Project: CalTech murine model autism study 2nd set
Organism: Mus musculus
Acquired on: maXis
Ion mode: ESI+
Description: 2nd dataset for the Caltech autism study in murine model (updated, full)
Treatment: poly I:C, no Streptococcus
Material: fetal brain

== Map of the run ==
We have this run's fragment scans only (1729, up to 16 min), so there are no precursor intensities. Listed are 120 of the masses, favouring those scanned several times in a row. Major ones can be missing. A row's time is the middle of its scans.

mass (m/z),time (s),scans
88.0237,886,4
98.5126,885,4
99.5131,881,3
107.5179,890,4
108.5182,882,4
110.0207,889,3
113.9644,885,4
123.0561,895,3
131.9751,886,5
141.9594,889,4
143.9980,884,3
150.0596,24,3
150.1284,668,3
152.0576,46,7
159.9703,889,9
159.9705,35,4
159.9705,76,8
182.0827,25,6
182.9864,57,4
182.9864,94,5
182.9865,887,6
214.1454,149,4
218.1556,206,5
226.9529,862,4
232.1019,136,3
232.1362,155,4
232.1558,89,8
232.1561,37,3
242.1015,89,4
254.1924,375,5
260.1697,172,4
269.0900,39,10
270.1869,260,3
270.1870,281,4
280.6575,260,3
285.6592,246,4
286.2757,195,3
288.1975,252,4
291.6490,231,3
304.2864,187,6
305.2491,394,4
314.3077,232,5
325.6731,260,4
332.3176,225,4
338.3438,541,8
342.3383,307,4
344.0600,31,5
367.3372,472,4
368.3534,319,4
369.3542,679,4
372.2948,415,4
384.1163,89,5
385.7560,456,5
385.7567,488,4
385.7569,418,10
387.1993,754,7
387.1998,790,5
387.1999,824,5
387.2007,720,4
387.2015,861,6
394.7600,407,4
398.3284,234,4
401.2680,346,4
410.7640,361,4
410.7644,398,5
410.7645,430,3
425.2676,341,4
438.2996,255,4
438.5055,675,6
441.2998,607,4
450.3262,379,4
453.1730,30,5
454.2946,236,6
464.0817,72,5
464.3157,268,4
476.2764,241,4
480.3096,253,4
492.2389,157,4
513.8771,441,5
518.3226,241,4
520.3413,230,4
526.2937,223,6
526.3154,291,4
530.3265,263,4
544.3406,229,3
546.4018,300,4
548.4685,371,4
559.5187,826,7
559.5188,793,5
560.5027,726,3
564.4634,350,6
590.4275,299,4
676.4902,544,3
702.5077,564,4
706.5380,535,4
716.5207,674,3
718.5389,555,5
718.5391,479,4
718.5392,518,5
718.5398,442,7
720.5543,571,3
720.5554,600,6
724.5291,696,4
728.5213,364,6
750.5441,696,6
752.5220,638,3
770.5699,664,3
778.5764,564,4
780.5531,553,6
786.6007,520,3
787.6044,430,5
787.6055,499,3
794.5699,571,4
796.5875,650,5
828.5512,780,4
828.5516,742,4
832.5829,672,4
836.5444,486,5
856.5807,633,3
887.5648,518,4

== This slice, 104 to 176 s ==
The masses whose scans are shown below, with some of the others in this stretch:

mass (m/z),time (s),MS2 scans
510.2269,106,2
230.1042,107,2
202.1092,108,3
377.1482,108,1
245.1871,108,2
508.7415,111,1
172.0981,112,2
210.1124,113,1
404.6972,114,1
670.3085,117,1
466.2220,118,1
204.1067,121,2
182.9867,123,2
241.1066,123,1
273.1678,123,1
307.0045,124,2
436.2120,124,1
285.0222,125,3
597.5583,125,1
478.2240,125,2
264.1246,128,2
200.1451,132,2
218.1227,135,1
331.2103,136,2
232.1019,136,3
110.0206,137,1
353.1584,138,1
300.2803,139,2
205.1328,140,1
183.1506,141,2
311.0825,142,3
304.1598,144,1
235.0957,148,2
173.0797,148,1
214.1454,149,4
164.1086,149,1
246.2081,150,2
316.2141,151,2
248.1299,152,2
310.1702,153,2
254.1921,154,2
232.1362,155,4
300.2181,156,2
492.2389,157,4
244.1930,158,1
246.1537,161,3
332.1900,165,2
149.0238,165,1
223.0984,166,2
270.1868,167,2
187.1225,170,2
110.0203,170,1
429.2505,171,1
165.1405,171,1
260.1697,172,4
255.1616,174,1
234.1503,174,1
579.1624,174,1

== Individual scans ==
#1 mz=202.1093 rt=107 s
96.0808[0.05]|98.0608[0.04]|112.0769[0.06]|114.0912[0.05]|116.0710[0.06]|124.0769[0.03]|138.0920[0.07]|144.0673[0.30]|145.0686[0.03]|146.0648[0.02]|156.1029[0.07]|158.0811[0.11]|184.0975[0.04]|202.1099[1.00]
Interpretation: Likely formula C9H15NO4 ([M+H]+, ion C9H16NO4+). Likely class: Carboxylic acids and derivatives. This scan alone may not settle the call.
Possible structures for C9H15NO4 [M+H]+ (probability):
0.16 CC(=O)CC(C)NC(C(C)=O)C(=O)O (in silico)
0.84 none of these
Peak assignments:
m/z 96.0808 C6H10N+
m/z 98.0608 C5H8NO+
m/z 112.0769 C6H10NO+ loss of C3H6O3
m/z 114.0912 C6H12NO+ loss of C3H4O3
m/z 116.0710 C5H10NO2+ loss of C4H6O2
m/z 124.0769 C7H10NO+ loss of C2H6O3
m/z 138.0920 C8H12NO+ loss of CH2O2 + H2O
m/z 144.0673 C6H10NO3+ loss of C3H6O
m/z 156.1029 C8H14NO2+ loss of CH2O2
m/z 158.0811 C7H12NO3+ loss of C2H4O
m/z 184.0975 C9H14NO3+ loss of H2O
m/z 202.1099 C9H16NO4+ (precursor)

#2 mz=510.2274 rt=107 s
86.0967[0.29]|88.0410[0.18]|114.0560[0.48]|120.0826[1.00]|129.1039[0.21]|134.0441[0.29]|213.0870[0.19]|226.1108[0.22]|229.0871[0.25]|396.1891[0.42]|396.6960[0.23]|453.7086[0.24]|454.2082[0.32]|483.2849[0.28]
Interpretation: Small ions: 114.0560 C5H8NO2+, 88.0410 C3H6NO2+, 86.0967 C5H12N+.

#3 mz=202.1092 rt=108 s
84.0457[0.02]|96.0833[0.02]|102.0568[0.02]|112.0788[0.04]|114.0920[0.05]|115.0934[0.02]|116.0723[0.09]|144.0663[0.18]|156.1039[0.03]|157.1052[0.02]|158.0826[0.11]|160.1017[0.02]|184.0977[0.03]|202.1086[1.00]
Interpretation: Likely formula C9H15NO4 ([M+H]+, ion C9H16NO4+). Likely class: Carboxylic acids and derivatives.
Possible structures for C9H15NO4 [M+H]+ (probability):
0.18 CC(=O)CC(C)NC(C(C)=O)C(=O)O (in silico)
0.82 none of these
Peak assignments:
m/z 84.0457 C4H6NO+
m/z 102.0568 C4H8NO2+
m/z 114.0920 C6H12NO+ loss of C3H4O3
m/z 116.0723 C5H10NO2+ loss of C4H6O2
m/z 144.0663 C6H10NO3+ loss of C3H6O
m/z 156.1039 C8H14NO2+ loss of CH2O2
m/z 158.0826 C7H12NO3+ loss of C2H4O
m/z 184.0977 C9H14NO3+ loss of H2O
m/z 202.1086 C9H16NO4+ (precursor)

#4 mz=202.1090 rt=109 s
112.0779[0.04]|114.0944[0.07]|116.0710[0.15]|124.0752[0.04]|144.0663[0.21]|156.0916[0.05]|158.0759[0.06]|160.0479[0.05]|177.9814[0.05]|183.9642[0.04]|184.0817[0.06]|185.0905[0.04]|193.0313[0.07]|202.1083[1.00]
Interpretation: The ion is C9H16NO4+. This scan alone may not settle the call.

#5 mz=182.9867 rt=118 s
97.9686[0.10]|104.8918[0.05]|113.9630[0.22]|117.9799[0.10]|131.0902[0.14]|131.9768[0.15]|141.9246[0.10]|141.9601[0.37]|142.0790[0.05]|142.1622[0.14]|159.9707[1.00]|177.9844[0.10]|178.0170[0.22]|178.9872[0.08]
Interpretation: Likely inorganic or metal-containing ion.

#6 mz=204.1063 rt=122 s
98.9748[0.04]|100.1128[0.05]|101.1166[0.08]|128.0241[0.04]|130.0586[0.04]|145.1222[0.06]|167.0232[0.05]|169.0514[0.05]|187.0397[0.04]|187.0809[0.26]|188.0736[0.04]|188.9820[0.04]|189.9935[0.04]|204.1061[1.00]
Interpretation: The ion is C9H18NO2S+. This scan alone may not settle the call.

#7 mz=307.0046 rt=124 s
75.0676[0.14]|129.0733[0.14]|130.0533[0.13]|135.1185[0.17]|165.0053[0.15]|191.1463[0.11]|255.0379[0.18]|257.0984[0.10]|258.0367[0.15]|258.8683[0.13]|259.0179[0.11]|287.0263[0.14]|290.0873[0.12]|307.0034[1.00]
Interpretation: Best ion formula, uncertain: C10H9ClN4NaO2S+. Another ion of the same compound would help confirm this.

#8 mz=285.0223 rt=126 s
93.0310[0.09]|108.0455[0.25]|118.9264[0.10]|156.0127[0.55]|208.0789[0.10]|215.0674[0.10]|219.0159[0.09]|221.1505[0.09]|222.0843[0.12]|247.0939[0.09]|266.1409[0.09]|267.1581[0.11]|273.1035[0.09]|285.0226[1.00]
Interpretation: [M+H]+ of C10H9ClN4O2S; best candidate, uncertain: Sulfaclozine, Nc1ccc(S(=O)(=O)Nc2cncc(Cl)n2)cc1.

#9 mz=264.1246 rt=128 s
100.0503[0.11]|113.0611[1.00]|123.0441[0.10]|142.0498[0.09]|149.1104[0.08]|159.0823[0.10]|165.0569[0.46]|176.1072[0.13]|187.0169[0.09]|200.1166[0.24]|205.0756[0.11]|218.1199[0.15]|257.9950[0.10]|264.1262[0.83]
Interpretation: Best ion formula, uncertain: C14H18NO4+. This scan alone may not settle the call.
Peak assignments:
m/z 113.0611 C6H9O2+
m/z 123.0441 C7H7O2+
m/z 142.0498 C6H8NO3+
m/z 159.0823 C11H11O+
m/z 165.0569 C9H9O3+ loss of C5H9NO
m/z 176.1072 C11H14NO+ loss of C3H4O3
m/z 218.1199 C13H16NO2+ loss of CH2O2
m/z 264.1262 C14H18NO4+ (precursor)

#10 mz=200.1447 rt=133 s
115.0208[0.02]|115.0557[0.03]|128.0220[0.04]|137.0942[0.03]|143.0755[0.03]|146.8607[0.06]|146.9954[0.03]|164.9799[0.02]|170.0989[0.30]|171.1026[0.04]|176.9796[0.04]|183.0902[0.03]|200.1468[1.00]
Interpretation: Candidate ion formulas, none certain: C14H18N+ 0.62. The first would be C14H17N as [M+H]+. If C14H18N+: assigned ions: 170.0989 C12H12N+, 115.0557 C9H7+.

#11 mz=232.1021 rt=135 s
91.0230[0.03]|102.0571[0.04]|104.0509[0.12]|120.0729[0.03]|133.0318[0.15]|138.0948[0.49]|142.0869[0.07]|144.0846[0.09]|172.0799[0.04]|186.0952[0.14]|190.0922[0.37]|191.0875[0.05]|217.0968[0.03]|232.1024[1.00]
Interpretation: Best ion formula, uncertain: C10H18NO3S+. Likely class: Carboxylic acids and derivatives.
Possible structures for C10H17NO3S [M+H]+ (probability):
0.19 CSCCC(NC(C)=CC(C)=O)C(=O)O (in silico)
0.81 none of these
Peak assignments:
m/z 91.0230 C3H7OS+
m/z 104.0509 C7H6N+
m/z 133.0318 C5H9O2S+ loss of C5H9NO
m/z 142.0869 C7H12NO2+ loss of C3H6OS
m/z 144.0846 C7H14NS+ loss of C3H4O3
m/z 172.0799 C8H14NOS+ loss of C2H4O2
m/z 186.0952 C9H16NOS+ loss of CH2O2
m/z 190.0922 C8H16NO2S+ loss of C2H2O
m/z 232.1024 C10H18NO3S+ (precursor)

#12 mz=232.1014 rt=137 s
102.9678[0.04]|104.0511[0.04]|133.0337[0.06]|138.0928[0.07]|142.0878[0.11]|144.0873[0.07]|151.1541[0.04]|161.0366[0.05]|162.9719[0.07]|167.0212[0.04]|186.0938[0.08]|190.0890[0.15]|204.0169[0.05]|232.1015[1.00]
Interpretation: Best ion formula, uncertain: C10H18NO3S+. This scan alone may not settle the call.

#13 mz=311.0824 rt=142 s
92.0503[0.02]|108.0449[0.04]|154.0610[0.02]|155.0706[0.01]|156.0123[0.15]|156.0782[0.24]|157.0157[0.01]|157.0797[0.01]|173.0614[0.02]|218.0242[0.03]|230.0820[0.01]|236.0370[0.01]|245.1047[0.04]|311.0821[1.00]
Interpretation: Sulfadimethoxine, C12H14N4O4S, [M+H]+, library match (level 2). SMILES c1cc(N)ccc1S(=O)(=O)Nc1cc(OC)nc(OC)n1 Alternative with the same formula: Sulfadoxine (COc1ncnc(NS(=O)(=O)c2ccc(N)cc2)c1OC).
Peak assignments:
m/z 92.0503 C6H6N+
m/z 108.0449 C6H6NO+
m/z 154.0610 C6H8N3O2+
m/z 155.0706 C8H11O3+
m/z 156.0123 C6H6NO2S+
m/z 156.0782 C6H10N3O2+
m/z 218.0242 C6H8N3O4S+ loss of C6H7N
m/z 245.1047 C12H13N4O2+ loss of H2O2S
m/z 311.0821 C12H15N4O4S+ (precursor)

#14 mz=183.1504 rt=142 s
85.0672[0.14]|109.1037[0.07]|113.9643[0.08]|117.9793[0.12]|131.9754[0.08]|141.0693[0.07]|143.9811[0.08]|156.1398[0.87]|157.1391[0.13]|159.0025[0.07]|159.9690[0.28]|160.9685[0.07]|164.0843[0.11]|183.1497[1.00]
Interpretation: Likely formula C10H18N2O ([M+H]+, ion C10H19N2O+). This scan alone may not settle the call.
Peak assignments:
m/z 156.1398 C9H18NO+ loss of HCN
m/z 183.1497 C10H19N2O+ (precursor)

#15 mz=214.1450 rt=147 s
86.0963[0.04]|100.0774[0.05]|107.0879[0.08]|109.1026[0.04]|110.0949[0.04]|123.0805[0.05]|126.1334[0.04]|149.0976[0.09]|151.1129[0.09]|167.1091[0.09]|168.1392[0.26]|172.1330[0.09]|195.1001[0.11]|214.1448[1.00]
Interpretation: The ion is C11H20NO3+.
Peak assignments:
m/z 86.0963 C5H12N+
m/z 100.0774 C5H10NO+
m/z 109.1026 C8H13+
m/z 123.0805 C8H11O+ loss of C3H9NO2
m/z 149.0976 C10H13O+
m/z 151.1129 C10H15O+ loss of CH5NO2
m/z 167.1091 C10H15O2+ loss of CH5NO
m/z 168.1392 C10H18NO+ loss of CH2O2
m/z 172.1330 C9H18NO2+ loss of C2H2O
m/z 214.1448 C11H20NO3+ (precursor)

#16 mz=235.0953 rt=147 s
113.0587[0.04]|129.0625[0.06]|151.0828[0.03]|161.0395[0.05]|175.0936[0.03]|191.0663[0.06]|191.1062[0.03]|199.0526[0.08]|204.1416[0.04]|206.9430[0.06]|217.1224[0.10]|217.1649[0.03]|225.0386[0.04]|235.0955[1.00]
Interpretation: The ion is C11H16NaO4+. Another ion of the same compound would help confirm this.

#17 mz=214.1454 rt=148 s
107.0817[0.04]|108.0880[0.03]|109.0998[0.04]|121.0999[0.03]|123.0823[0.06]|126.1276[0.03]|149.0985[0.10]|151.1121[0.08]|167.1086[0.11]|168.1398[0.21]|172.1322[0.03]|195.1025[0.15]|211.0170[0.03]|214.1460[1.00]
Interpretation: Best ion formula, uncertain: C11H20NO3+.

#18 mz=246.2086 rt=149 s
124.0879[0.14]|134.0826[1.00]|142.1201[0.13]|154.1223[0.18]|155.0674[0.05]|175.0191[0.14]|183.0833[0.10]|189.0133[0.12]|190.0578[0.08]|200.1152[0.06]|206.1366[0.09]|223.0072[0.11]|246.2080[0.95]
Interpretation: Candidate ion formulas, none certain: C13H28NO3+ 0.08.

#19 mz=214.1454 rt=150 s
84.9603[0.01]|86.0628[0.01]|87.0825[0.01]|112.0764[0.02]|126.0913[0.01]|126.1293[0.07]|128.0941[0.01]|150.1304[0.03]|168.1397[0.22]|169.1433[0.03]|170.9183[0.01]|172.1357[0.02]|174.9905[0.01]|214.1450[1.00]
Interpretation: Likely formula C11H19NO3 ([M+H]+, ion C11H20NO3+). Likely class: Carboxylic acids and derivatives. This scan alone may not settle the call.
Possible structures for C11H19NO3 [M+H]+ (probability):
0.27 4-methyl-2-[[(Z)-4-oxopent-2-en-2-yl]amino]pentanoic acid, CC(=O)C=C(C)NC(CC(C)C)C(=O)O
0.03 CCC(C)C(NC(C)=CC(C)=O)C(=O)O (in silico)
0.70 none of these
Peak assignments:
m/z 112.0764 C6H10NO+
m/z 126.0913 C7H12NO+ loss of C4H8O2
m/z 126.1293 C8H16N+ loss of C3H4O3
m/z 168.1397 C10H18NO+ loss of CH2O2
m/z 172.1357 C9H18NO2+ loss of C2H2O
m/z 214.1450 C11H20NO3+ (precursor)

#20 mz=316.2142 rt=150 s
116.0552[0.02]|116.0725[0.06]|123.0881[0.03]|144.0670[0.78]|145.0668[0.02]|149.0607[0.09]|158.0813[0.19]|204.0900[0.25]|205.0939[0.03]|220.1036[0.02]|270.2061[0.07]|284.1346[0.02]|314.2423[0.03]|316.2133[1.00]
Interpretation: Likely formula C16H29NO5 ([M+H]+, ion C16H30NO5+).
Peak assignments:
m/z 116.0725 C5H10NO2+
m/z 144.0670 C6H10NO3+
m/z 149.0607 C9H9O2+
m/z 158.0813 C7H12NO3+
m/z 270.2061 C15H28NO3+ loss of CH2O2
m/z 316.2133 C16H30NO5+ (precursor)

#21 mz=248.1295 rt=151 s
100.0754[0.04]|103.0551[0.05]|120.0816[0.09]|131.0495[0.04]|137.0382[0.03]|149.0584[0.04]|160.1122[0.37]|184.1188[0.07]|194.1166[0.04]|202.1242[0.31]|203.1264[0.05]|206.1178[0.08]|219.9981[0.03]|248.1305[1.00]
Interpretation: Likely formula C14H17NO3 ([M+H]+, ion C14H18NO3+). Likely class: Carboxylic acids and derivatives.
Possible structures for C14H17NO3 [M+H]+ (probability):
0.35 2-(4-oxopent-2-en-2-ylamino)-3-phenylpropanoic acid, CC(=O)C=C(C)NC(Cc1ccccc1)C(=O)O
0.65 none of these
Peak assignments:
m/z 100.0754 C5H10NO+
m/z 103.0551 C8H7+
m/z 120.0816 C8H10N+
m/z 131.0495 C9H7O+
m/z 160.1122 C11H14N+ loss of C3H4O3
m/z 202.1242 C13H16NO+ loss of CH2O2
m/z 206.1178 C12H16NO2+ loss of C2H2O
m/z 248.1305 C14H18NO3+ (precursor)

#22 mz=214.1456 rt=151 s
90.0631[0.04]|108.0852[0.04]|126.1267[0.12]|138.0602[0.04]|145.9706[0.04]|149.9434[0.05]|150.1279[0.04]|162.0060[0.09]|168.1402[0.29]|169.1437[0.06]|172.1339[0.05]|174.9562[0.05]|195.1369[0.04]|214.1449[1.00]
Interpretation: Best ion formula, uncertain: C11H20NO3+. This scan alone may not settle the call.

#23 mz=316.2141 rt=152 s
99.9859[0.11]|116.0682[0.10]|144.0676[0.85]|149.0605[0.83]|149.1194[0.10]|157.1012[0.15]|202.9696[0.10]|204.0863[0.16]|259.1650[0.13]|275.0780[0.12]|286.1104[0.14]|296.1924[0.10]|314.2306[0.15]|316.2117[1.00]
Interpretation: Likely formula C16H29NO5 ([M+H]+, ion C16H30NO5+). This scan alone may not settle the call.
Peak assignments:
m/z 144.0676 C6H10NO3+
m/z 149.0605 C9H9O2+
m/z 149.1194 C7H17O3+
m/z 157.1012 C12H13+
m/z 204.0863 C8H14NO5+
m/z 316.2117 C16H30NO5+ (precursor)

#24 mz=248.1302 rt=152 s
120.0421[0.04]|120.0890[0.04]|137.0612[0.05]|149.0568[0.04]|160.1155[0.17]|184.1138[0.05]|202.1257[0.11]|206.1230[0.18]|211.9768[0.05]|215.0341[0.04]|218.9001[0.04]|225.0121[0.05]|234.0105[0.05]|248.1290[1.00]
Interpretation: Best ion formula, uncertain: C14H18NO3+. This scan alone may not settle the call.

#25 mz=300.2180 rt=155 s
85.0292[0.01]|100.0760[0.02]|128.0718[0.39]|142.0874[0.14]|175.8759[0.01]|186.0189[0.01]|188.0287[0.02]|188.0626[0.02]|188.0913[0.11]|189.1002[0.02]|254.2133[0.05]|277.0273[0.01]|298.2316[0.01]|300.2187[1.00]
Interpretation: Likely formula C16H29NO4 ([M+H]+, ion C16H30NO4+). Likely class: Carboxylic acids and derivatives.
Possible structures for C16H29NO4 [M+H]+ (probability):
0.22 4-(2-ethylhexoxy)-4-oxo-2-pyrrolidin-1-ylbutanoic acid, CCCCC(CC)COC(=O)CC(C(=O)O)N1CCCC1
0.08 CCCCC(CC)COC(=O)CCN1CCCC1C(=O)O (in silico)
0.70 none of these
Peak assignments:
m/z 128.0718 C6H10NO2+
m/z 142.0874 C7H12NO2+
m/z 188.0913 C8H14NO4+
m/z 254.2133 C15H28NO2+ loss of CH2O2
m/z 300.2187 C16H30NO4+ (precursor)

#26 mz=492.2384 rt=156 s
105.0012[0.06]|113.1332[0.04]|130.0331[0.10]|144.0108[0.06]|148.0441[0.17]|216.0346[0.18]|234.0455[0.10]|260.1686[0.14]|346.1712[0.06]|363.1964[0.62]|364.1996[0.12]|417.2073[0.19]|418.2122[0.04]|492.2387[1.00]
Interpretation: Likely formula C21H37N3O8S ([M+H]+, ion C21H38N3O8S+). Likely class: Carboxylic acids and derivatives.
Peak assignments:
m/z 105.0012 C3H5O2S+
m/z 113.1332 C8H17+
m/z 130.0331 C5H8NOS+
m/z 144.0108 C5H6NO2S+
m/z 148.0441 C5H10NO2S+
m/z 216.0346 C8H10NO4S+
m/z 234.0455 C8H12NO5S+
m/z 260.1686 C13H26NO2S+
m/z 346.1712 C16H28NO5S+
m/z 363.1964 C16H31N2O5S+
m/z 417.2073 C19H33N2O6S+ loss of C2H5NO2
m/z 492.2387 C21H38N3O8S+ (precursor)

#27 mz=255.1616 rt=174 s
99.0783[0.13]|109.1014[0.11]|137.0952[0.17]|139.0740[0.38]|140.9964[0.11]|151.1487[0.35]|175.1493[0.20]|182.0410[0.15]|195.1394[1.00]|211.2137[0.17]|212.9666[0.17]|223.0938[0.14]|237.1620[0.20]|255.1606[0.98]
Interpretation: Neutral losses: C2H4O2 to 195.1394.

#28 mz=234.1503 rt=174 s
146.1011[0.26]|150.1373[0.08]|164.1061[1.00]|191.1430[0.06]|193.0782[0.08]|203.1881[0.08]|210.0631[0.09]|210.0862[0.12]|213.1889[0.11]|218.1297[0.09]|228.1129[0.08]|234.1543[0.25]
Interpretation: The ion is C14H20NO2+. This scan alone may not settle the call.

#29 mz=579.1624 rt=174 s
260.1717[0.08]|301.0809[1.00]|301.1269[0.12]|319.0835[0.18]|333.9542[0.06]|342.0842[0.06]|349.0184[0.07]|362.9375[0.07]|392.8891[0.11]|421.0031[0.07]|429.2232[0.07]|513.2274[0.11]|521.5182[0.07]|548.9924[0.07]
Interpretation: Best ion formula, uncertain: C36H30NaO2P2+. This scan alone may not settle the call. Some main peaks are unassigned, so the spectrum may be mixed.

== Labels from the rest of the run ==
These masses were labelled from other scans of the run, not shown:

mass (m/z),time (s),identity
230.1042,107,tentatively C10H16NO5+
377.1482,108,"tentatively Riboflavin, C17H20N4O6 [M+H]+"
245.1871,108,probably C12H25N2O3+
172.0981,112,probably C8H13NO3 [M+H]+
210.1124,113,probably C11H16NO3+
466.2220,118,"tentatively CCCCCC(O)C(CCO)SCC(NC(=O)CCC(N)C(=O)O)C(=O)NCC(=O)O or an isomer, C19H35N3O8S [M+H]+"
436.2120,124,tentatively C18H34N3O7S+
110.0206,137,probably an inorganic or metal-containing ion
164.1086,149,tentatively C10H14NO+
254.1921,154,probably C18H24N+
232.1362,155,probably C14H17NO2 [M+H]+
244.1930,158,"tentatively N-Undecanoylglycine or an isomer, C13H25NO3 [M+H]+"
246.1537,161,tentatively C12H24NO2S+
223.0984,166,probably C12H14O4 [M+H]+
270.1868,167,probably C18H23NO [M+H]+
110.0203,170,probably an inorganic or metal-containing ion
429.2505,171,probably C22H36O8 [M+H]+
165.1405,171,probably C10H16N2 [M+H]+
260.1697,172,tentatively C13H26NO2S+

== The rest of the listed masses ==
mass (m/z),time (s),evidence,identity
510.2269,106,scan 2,unlabelled
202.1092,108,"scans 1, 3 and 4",probably C9H15NO4 [M+H]+
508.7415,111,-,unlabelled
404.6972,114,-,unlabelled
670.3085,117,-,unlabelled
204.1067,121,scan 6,probably C9H18NO2S+
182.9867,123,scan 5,probably an inorganic or metal-containing ion
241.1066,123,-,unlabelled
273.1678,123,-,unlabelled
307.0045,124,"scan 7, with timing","probably [M+Na]+ of the molecule that gives 285.0222 (tentatively Sulfaclozine), often an added standard"
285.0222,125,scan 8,"tentatively Sulfaclozine, C10H9ClN4O2S [M+H]+, often an added standard"
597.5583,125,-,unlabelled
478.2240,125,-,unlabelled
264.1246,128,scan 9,tentatively C14H18NO4+
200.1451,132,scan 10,unlabelled
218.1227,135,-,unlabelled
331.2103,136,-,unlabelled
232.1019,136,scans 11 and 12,tentatively C10H18NO3S+
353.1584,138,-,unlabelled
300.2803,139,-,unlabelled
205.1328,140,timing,probably [M+Na]+ of the molecule that gives 183.1506 (C10H18N2O)
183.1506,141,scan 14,probably C10H18N2O [M+H]+
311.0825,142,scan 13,"putatively Sulfadimethoxine or an isomer, C12H14N4O4S [M+H]+, often an added standard"
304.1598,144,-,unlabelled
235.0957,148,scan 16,probably C11H16NaO4+
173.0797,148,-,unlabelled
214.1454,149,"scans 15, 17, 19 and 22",probably C11H19NO3 [M+H]+
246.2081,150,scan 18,unlabelled
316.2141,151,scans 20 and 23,probably C16H29NO5 [M+H]+
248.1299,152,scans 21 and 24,probably C14H17NO3 [M+H]+
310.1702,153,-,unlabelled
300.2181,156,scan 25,probably C16H29NO4 [M+H]+
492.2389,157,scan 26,probably C21H37N3O8S [M+H]+
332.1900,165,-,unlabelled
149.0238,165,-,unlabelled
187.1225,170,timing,probably [M+Na]+ of the molecule that gives 165.1405 (C10H16N2)
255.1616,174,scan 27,unlabelled
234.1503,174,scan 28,probably C14H20NO2+
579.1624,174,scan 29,tentatively C36H30NaO2P2+ (the spectrum may be mixed)

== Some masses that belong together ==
- At 125 s, 2 masses probably come from one molecule, tentatively Sulfaclozine (C10H9ClN4O2S), often an added standard: 285.0222 [M+H]+ and 307.0045 [M+Na]+.
- At 141 s, 2 masses probably come from one molecule, C10H18N2O: 183.1506 [M+H]+ and 205.1328 [M+Na]+.
- At 171 s, 2 masses probably come from one molecule, C10H16N2: 165.1405 [M+H]+ and 187.1225 [M+Na]+.